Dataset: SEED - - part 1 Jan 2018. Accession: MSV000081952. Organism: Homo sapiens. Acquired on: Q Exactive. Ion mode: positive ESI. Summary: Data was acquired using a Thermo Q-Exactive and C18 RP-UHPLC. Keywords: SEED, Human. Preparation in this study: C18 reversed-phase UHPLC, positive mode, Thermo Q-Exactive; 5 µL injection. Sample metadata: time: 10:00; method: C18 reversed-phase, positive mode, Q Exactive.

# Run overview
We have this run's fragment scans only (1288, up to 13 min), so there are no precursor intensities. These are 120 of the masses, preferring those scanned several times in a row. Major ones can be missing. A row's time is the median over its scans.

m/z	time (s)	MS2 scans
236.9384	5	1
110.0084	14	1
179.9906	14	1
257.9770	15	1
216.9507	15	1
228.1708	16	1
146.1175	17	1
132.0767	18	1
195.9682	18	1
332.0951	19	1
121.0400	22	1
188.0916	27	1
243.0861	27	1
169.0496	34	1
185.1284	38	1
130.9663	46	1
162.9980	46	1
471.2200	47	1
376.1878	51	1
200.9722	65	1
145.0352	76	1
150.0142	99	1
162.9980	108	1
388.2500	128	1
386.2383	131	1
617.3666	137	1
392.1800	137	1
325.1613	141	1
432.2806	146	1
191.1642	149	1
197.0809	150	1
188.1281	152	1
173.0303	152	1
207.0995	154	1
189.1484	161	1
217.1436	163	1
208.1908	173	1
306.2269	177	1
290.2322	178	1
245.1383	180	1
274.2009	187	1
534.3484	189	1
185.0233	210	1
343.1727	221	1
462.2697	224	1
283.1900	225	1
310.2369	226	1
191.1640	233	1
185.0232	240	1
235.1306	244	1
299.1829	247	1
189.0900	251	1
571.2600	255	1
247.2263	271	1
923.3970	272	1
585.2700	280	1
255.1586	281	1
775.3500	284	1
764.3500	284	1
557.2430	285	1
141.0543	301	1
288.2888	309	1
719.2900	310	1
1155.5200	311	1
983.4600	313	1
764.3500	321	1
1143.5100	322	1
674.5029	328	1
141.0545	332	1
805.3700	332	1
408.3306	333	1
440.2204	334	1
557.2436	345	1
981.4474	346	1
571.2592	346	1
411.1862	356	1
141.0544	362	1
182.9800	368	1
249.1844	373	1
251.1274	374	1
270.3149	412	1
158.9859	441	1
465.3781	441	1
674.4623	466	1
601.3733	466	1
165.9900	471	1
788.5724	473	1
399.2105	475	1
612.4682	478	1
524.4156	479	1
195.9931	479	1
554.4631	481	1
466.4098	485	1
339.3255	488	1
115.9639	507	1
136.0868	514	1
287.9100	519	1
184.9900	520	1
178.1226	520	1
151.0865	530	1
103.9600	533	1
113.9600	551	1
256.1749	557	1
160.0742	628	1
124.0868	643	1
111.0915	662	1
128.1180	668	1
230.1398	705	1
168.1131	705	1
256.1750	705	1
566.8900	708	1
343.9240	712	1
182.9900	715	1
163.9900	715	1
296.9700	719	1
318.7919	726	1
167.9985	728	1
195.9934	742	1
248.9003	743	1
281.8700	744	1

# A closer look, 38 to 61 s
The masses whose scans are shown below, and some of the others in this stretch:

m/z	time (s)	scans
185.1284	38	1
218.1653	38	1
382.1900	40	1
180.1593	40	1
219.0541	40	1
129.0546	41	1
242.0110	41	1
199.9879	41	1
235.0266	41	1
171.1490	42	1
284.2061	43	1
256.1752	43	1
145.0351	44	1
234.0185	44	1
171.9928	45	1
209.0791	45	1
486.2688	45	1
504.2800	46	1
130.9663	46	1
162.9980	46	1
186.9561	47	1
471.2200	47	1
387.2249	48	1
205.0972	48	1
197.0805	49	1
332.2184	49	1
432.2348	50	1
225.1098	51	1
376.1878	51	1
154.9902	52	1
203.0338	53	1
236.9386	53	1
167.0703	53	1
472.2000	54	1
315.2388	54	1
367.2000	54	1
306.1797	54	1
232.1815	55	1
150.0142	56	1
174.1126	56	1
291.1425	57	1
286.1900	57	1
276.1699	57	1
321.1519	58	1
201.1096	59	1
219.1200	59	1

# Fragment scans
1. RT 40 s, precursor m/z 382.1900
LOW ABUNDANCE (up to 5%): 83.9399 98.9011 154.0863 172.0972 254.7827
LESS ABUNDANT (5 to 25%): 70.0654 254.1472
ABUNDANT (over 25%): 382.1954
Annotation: Small ions: 172.0972 C8H14NO3+, 70.0654 C4H8N+.

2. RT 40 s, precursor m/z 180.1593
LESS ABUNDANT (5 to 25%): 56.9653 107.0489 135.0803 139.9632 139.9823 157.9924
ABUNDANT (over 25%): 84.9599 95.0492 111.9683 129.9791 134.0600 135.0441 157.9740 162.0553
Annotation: Reads as inorganic or metal-containing ion. A better scan would help confirm this.

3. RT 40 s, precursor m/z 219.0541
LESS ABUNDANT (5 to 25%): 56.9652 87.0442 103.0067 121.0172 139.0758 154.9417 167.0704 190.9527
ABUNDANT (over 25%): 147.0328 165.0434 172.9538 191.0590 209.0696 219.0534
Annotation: Likely calcium adduct ion: CaC8H14NO2Na+.

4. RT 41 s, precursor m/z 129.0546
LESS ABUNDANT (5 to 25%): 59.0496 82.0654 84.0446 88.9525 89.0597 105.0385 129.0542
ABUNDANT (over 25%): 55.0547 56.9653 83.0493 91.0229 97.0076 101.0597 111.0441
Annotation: Neutral losses: H2O to 111.0441, CO to 101.0597, CH2O2 to 83.0493, C2H2O3 to 55.0547. Small ions: 89.0597 C4H9O2+, 84.0446 C4H6NO+, 83.0493 C5H7O+, 59.0496 C3H7O+, 55.0547 C4H7+.

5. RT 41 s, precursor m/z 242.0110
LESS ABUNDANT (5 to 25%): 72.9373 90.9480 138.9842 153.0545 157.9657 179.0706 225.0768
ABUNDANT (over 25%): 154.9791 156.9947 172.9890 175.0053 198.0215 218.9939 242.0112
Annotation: Likely iron adduct ion: FeC8H12NO4+.

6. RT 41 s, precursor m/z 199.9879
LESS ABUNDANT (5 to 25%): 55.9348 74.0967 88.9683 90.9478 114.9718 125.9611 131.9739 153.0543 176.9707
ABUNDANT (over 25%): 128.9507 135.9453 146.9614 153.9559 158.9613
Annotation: Reads as inorganic or metal-containing ion.

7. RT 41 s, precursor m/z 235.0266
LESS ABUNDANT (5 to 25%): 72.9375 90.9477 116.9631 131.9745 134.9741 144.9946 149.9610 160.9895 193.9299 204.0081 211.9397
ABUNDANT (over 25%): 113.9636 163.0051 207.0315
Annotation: Reads as inorganic or metal-containing ion.

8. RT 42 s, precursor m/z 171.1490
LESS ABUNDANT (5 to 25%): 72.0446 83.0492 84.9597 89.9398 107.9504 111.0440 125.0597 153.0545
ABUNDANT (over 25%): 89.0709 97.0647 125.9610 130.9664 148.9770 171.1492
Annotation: Fragments: 97.0647 C6H9O+, 89.0709 C3H9N2O+. Best ion formula, uncertain: C9H19N2O+. Some main peaks are unassigned, so the spectrum may be mixed.

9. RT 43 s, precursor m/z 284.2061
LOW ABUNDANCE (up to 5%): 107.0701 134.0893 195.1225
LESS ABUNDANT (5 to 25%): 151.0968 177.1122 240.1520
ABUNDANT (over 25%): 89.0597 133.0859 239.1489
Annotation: Neutral losses: C2H7N to 239.1489. Tentatively 3,6,9,12,15-Pentaoxaheptadecan-1-ol, CCOCCOCCOCCOCCOCCO (C12H26O6, [M+NH4]+).
Chance of each structure for C12H26O6 [M+NH4]+: 3,6,9,12,15-Pentaoxaheptadecan-1-ol, CCOCCOCCOCCOCCOCCO: 0.55; something else: 0.45

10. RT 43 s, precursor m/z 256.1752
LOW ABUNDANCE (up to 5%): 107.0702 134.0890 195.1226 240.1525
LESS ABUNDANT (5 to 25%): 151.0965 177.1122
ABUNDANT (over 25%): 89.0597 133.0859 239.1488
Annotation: Neutral losses: NH3 to 239.1488. [M+NH4]+ of C10H22O6; probably pentaethylene glycol, OCCOCCOCCOCCOCCO or a near isomer.
Chance of each structure for C10H22O6 [M+NH4]+: pentaethylene glycol, OCCOCCOCCOCCOCCO: 0.46; something else: 0.54

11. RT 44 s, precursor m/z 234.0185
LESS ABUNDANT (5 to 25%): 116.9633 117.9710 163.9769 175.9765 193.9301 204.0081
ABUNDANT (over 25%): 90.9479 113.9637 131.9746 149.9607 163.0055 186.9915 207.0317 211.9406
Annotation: Neutral losses: CH2O to 204.0081.

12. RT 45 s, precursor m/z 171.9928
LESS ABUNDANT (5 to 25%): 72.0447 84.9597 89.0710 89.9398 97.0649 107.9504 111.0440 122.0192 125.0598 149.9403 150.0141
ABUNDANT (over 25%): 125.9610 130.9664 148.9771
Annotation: Reads as inorganic or metal-containing ion.

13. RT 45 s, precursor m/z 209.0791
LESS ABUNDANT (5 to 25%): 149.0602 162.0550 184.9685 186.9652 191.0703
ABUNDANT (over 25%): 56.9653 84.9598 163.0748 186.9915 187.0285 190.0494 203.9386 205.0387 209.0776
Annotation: Neutral losses: CH2O2 to 163.0748.

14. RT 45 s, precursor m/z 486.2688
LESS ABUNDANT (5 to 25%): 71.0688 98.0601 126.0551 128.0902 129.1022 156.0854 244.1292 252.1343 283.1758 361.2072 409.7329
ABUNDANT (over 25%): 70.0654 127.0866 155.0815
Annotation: Best ion formula, uncertain: C25H36N5O5+. Another ion of the same compound would help confirm this.

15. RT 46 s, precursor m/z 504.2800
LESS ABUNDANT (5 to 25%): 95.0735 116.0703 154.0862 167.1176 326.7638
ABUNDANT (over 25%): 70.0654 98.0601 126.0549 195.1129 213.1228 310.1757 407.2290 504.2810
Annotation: Fragment formulas: 310.1757 C15H24N3O4+, 213.1228 C10H17N2O3+, 70.0654 C4H8N+. [M+H]+ of C25H37N5O6; a weak lead is O=C(O)C1CCCN1C(=O)C1CCCN1C(=O)C1CCCN1C(=O)C1CCCN1C(=O)C1CCCN1 or something close to it.

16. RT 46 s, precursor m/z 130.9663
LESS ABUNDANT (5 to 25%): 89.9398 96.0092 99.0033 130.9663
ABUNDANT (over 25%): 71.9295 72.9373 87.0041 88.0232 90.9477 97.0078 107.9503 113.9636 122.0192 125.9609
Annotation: Likely iron adduct ion: FeC2H5NO2+.

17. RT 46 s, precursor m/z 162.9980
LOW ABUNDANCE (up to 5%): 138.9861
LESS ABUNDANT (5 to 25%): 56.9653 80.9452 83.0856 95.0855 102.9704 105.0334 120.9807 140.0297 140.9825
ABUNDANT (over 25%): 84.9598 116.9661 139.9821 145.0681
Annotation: Reads as inorganic or metal-containing ion. A better scan would help confirm this.

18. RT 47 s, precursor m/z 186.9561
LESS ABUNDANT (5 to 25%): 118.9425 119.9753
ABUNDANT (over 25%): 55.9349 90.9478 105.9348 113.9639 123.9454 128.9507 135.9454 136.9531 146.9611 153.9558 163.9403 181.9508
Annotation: Reads as inorganic or metal-containing ion.

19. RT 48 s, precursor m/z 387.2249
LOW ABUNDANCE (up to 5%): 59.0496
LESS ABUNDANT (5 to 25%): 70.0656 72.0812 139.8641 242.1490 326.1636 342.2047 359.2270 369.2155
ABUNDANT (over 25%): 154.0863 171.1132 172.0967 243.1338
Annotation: C17H31N4O6+; most likely C17H30N4O6 as [M+H]+. No structure assigned.

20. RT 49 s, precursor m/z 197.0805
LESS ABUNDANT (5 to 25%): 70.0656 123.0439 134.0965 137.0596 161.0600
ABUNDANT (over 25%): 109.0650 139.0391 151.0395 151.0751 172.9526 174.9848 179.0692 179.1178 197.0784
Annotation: Neutral losses: H2O to 179.0692, CH2O2 to 151.0751, C2H6O to 151.0395, C2H4O2 to 137.0596. Small ions: 139.0391 C7H7O3+, 134.0965 C9H12N+, 109.0650 C7H9O+.

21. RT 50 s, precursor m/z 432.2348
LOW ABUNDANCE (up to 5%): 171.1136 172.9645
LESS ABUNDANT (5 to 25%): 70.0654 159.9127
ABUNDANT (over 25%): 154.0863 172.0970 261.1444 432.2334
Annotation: Small ions: 70.0654 C4H8N+. Candidate ion formulas, none certain: C19H34N3O8+, score 0.20.

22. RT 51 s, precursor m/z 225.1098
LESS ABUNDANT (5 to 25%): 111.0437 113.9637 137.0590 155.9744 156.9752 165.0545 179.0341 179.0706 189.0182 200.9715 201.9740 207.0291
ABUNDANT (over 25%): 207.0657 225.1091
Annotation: Best ion formula, uncertain: C10H18NaO4+. This spectrum alone may not be enough to confirm it. Some main peaks are unassigned, so the spectrum may be mixed.

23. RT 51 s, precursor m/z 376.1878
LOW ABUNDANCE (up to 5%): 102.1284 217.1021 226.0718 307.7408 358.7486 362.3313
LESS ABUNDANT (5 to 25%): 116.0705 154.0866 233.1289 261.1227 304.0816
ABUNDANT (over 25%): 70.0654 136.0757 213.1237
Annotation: [M+H]+ of C19H25N3O5; probably Tyr-Pro-Pro, NC(Cc1ccc(O)cc1)C(=O)N1CCCC1C(=O)N1CCCC1C(=O)O or a near isomer.

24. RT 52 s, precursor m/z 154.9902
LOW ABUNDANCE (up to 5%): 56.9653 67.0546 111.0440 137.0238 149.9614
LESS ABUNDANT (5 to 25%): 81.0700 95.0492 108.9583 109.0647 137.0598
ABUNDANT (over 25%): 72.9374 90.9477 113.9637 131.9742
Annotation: Reads as inorganic or metal-containing ion.

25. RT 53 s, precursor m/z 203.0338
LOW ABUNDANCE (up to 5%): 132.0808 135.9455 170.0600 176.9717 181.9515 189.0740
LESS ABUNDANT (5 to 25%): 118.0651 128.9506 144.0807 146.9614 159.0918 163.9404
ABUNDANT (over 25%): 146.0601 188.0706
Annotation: No confident match or formula.

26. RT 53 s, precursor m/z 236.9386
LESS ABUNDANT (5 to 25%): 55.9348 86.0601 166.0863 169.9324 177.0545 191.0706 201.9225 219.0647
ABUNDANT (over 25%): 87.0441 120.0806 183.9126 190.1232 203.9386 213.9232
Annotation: Reads as inorganic or metal-containing ion.

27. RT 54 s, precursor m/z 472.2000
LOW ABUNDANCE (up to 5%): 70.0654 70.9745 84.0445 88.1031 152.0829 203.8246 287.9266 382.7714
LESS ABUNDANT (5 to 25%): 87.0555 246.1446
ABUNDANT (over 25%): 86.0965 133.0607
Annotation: Assigned product ions: 246.1446 C10H20N3O4+, 133.0607 C4H9N2O3+, 87.0555 C3H7N2O+, 86.0965 C5H12N+. Best ion formula, uncertain: C19H30N5O9+.
Chance of each structure for C19H29N5O9 [M+H]+: CC(C)CC(NC(=O)C(CC(=O)O)NC(=O)C1CCC(=O)N1)C(=O)NC(CC(N)=O)C(=O)O (in silico): 0.15; something else: 0.85

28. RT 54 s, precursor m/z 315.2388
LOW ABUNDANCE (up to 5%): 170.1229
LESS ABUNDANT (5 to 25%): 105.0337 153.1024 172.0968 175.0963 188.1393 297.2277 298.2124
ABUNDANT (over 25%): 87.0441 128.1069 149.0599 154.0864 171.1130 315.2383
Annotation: Fragments: 171.1130 C8H15N2O2+, 154.0864 C8H12NO2+, 128.1069 C7H14NO+. Best ion formula, uncertain: C15H31N4O3+.
Chance of each structure for C15H30N4O3 [M+H]+: 1,3-bis[(2,6-dimethylmorpholin-4-yl)methyl]urea, CC1CN(CNC(=O)NCN2CC(C)OC(C)C2)CC(C)O1: 0.14; something else: 0.86

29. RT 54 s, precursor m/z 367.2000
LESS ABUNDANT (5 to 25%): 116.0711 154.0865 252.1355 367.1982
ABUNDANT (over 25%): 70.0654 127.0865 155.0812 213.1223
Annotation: Peaks explained: 213.1223 C10H17N2O3+, 155.0812 C7H11N2O2+, 127.0865 C6H11N2O+, 70.0654 C4H8N+. [M+H]+ of C17H26N4O5; a weak lead is NCC(=O)N1CCCC1C(=O)N1CCCC1C(=O)N1CCCC1C(=O)O or something close to it.

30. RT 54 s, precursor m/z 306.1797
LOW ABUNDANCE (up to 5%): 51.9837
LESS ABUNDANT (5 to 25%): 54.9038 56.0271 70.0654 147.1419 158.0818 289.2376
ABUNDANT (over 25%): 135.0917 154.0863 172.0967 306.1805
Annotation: Small ions: 158.0818 C7H12NO3+, 135.0917 C8H11N2+, 70.0654 C4H8N+. Candidate ion formulas, none certain: C16H24N3O3+, score 0.12.

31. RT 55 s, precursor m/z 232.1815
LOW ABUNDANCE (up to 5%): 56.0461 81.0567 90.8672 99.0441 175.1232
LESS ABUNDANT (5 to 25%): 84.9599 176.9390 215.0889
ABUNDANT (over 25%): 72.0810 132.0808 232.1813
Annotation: Small ions: 132.0808 C9H10N+, 72.0810 C4H10N+. Candidate ion formulas, none certain: C14H22N3+, score 0.35.

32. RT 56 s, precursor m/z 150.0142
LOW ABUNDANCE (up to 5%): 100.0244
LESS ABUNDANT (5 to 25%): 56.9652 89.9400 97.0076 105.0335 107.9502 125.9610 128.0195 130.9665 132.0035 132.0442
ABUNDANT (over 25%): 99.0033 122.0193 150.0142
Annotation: Neutral losses: H2O to 132.0035, CO to 122.0193.

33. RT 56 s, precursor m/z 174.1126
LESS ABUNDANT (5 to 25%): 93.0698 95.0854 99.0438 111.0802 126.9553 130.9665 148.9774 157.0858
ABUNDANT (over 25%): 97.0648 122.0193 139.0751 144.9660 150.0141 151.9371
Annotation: Neutral losses: H2O + NH3 to 139.0751. C8H16NO3+; most likely C8H12O3 as [M+NH4]+. No structure assigned. Some main peaks are unassigned, so the spectrum may be mixed.

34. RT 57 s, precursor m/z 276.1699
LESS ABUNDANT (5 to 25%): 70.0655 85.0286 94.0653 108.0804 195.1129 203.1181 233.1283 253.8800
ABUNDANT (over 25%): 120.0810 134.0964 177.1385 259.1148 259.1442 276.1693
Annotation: Neutral losses: NH3 to 259.1442. Small ions: 134.0964 C9H12N+, 120.0810 C8H10N+, 94.0653 C6H8N+, 85.0286 C4H5O2+, 70.0655 C4H8N+.

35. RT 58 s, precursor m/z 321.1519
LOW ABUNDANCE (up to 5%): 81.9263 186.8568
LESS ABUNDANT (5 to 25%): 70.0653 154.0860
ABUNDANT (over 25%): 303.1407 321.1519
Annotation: Neutral losses: H2O to 303.1407. Small ions: 70.0653 C4H8N+.

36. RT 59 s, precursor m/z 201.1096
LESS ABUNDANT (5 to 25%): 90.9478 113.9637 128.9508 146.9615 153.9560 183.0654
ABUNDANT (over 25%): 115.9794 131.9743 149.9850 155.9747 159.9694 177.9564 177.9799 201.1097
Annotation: Reads as inorganic or metal-containing ion.

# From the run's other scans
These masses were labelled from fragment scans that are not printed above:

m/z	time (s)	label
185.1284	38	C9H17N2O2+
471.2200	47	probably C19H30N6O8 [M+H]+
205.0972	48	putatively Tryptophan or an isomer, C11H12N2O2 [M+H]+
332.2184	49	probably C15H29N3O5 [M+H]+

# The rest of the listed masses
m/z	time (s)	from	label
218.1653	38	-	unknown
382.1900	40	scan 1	unknown
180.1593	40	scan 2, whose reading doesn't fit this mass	unknown
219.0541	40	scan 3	probably a calcium adduct ion
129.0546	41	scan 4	unknown
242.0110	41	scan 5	probably an iron adduct ion
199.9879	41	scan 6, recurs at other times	probably an inorganic or metal-containing ion (perhaps background, or a peak's tail)
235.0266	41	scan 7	probably an inorganic or metal-containing ion
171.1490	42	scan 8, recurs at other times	tentatively C9H19N2O+ (the spectrum may be mixed) (perhaps background, or a peak's tail)
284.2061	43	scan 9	tentatively 3,6,9,12,15-Pentaoxaheptadecan-1-ol, C12H26O6 [M+NH4]+, usually a lab contaminant
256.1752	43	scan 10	likely pentaethylene glycol or an isomer, C10H22O6 [M+NH4]+, usually a lab contaminant
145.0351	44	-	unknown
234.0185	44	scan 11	unknown
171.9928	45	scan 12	probably an inorganic or metal-containing ion
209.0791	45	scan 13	unknown
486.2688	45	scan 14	tentatively C25H36N5O5+
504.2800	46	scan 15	tentatively O=C(O)C1CCCN1C(=O)C1CCCN1C(=O)C1CCCN1C(=O)C1CCCN1C(=O)C1CCCN1 or an isomer, C25H37N5O6 [M+H]+
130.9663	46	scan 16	probably an iron adduct ion
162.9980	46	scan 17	probably an inorganic or metal-containing ion
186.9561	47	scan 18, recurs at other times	probably an inorganic or metal-containing ion (perhaps background, or a peak's tail)
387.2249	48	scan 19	probably C17H30N4O6 [M+H]+
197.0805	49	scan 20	unknown
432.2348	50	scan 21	unknown
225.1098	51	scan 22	tentatively C10H18NaO4+ (the spectrum may be mixed)
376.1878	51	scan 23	likely Tyr-Pro-Pro or an isomer, C19H25N3O5 [M+H]+
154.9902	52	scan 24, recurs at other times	probably an inorganic or metal-containing ion (perhaps background, or a peak's tail)
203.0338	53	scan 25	unknown
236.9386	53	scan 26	probably an inorganic or metal-containing ion
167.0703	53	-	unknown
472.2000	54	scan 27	tentatively C19H30N5O9+
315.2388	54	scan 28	tentatively C15H31N4O3+
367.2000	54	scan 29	tentatively NCC(=O)N1CCCC1C(=O)N1CCCC1C(=O)N1CCCC1C(=O)O or an isomer, C17H26N4O5 [M+H]+
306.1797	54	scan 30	unknown
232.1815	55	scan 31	unknown
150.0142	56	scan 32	unknown
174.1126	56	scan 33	probably C8H12O3 [M+NH4]+ (the spectrum may be mixed)
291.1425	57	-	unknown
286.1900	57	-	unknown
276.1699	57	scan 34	unknown
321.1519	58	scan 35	unknown
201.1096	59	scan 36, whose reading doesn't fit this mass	unknown
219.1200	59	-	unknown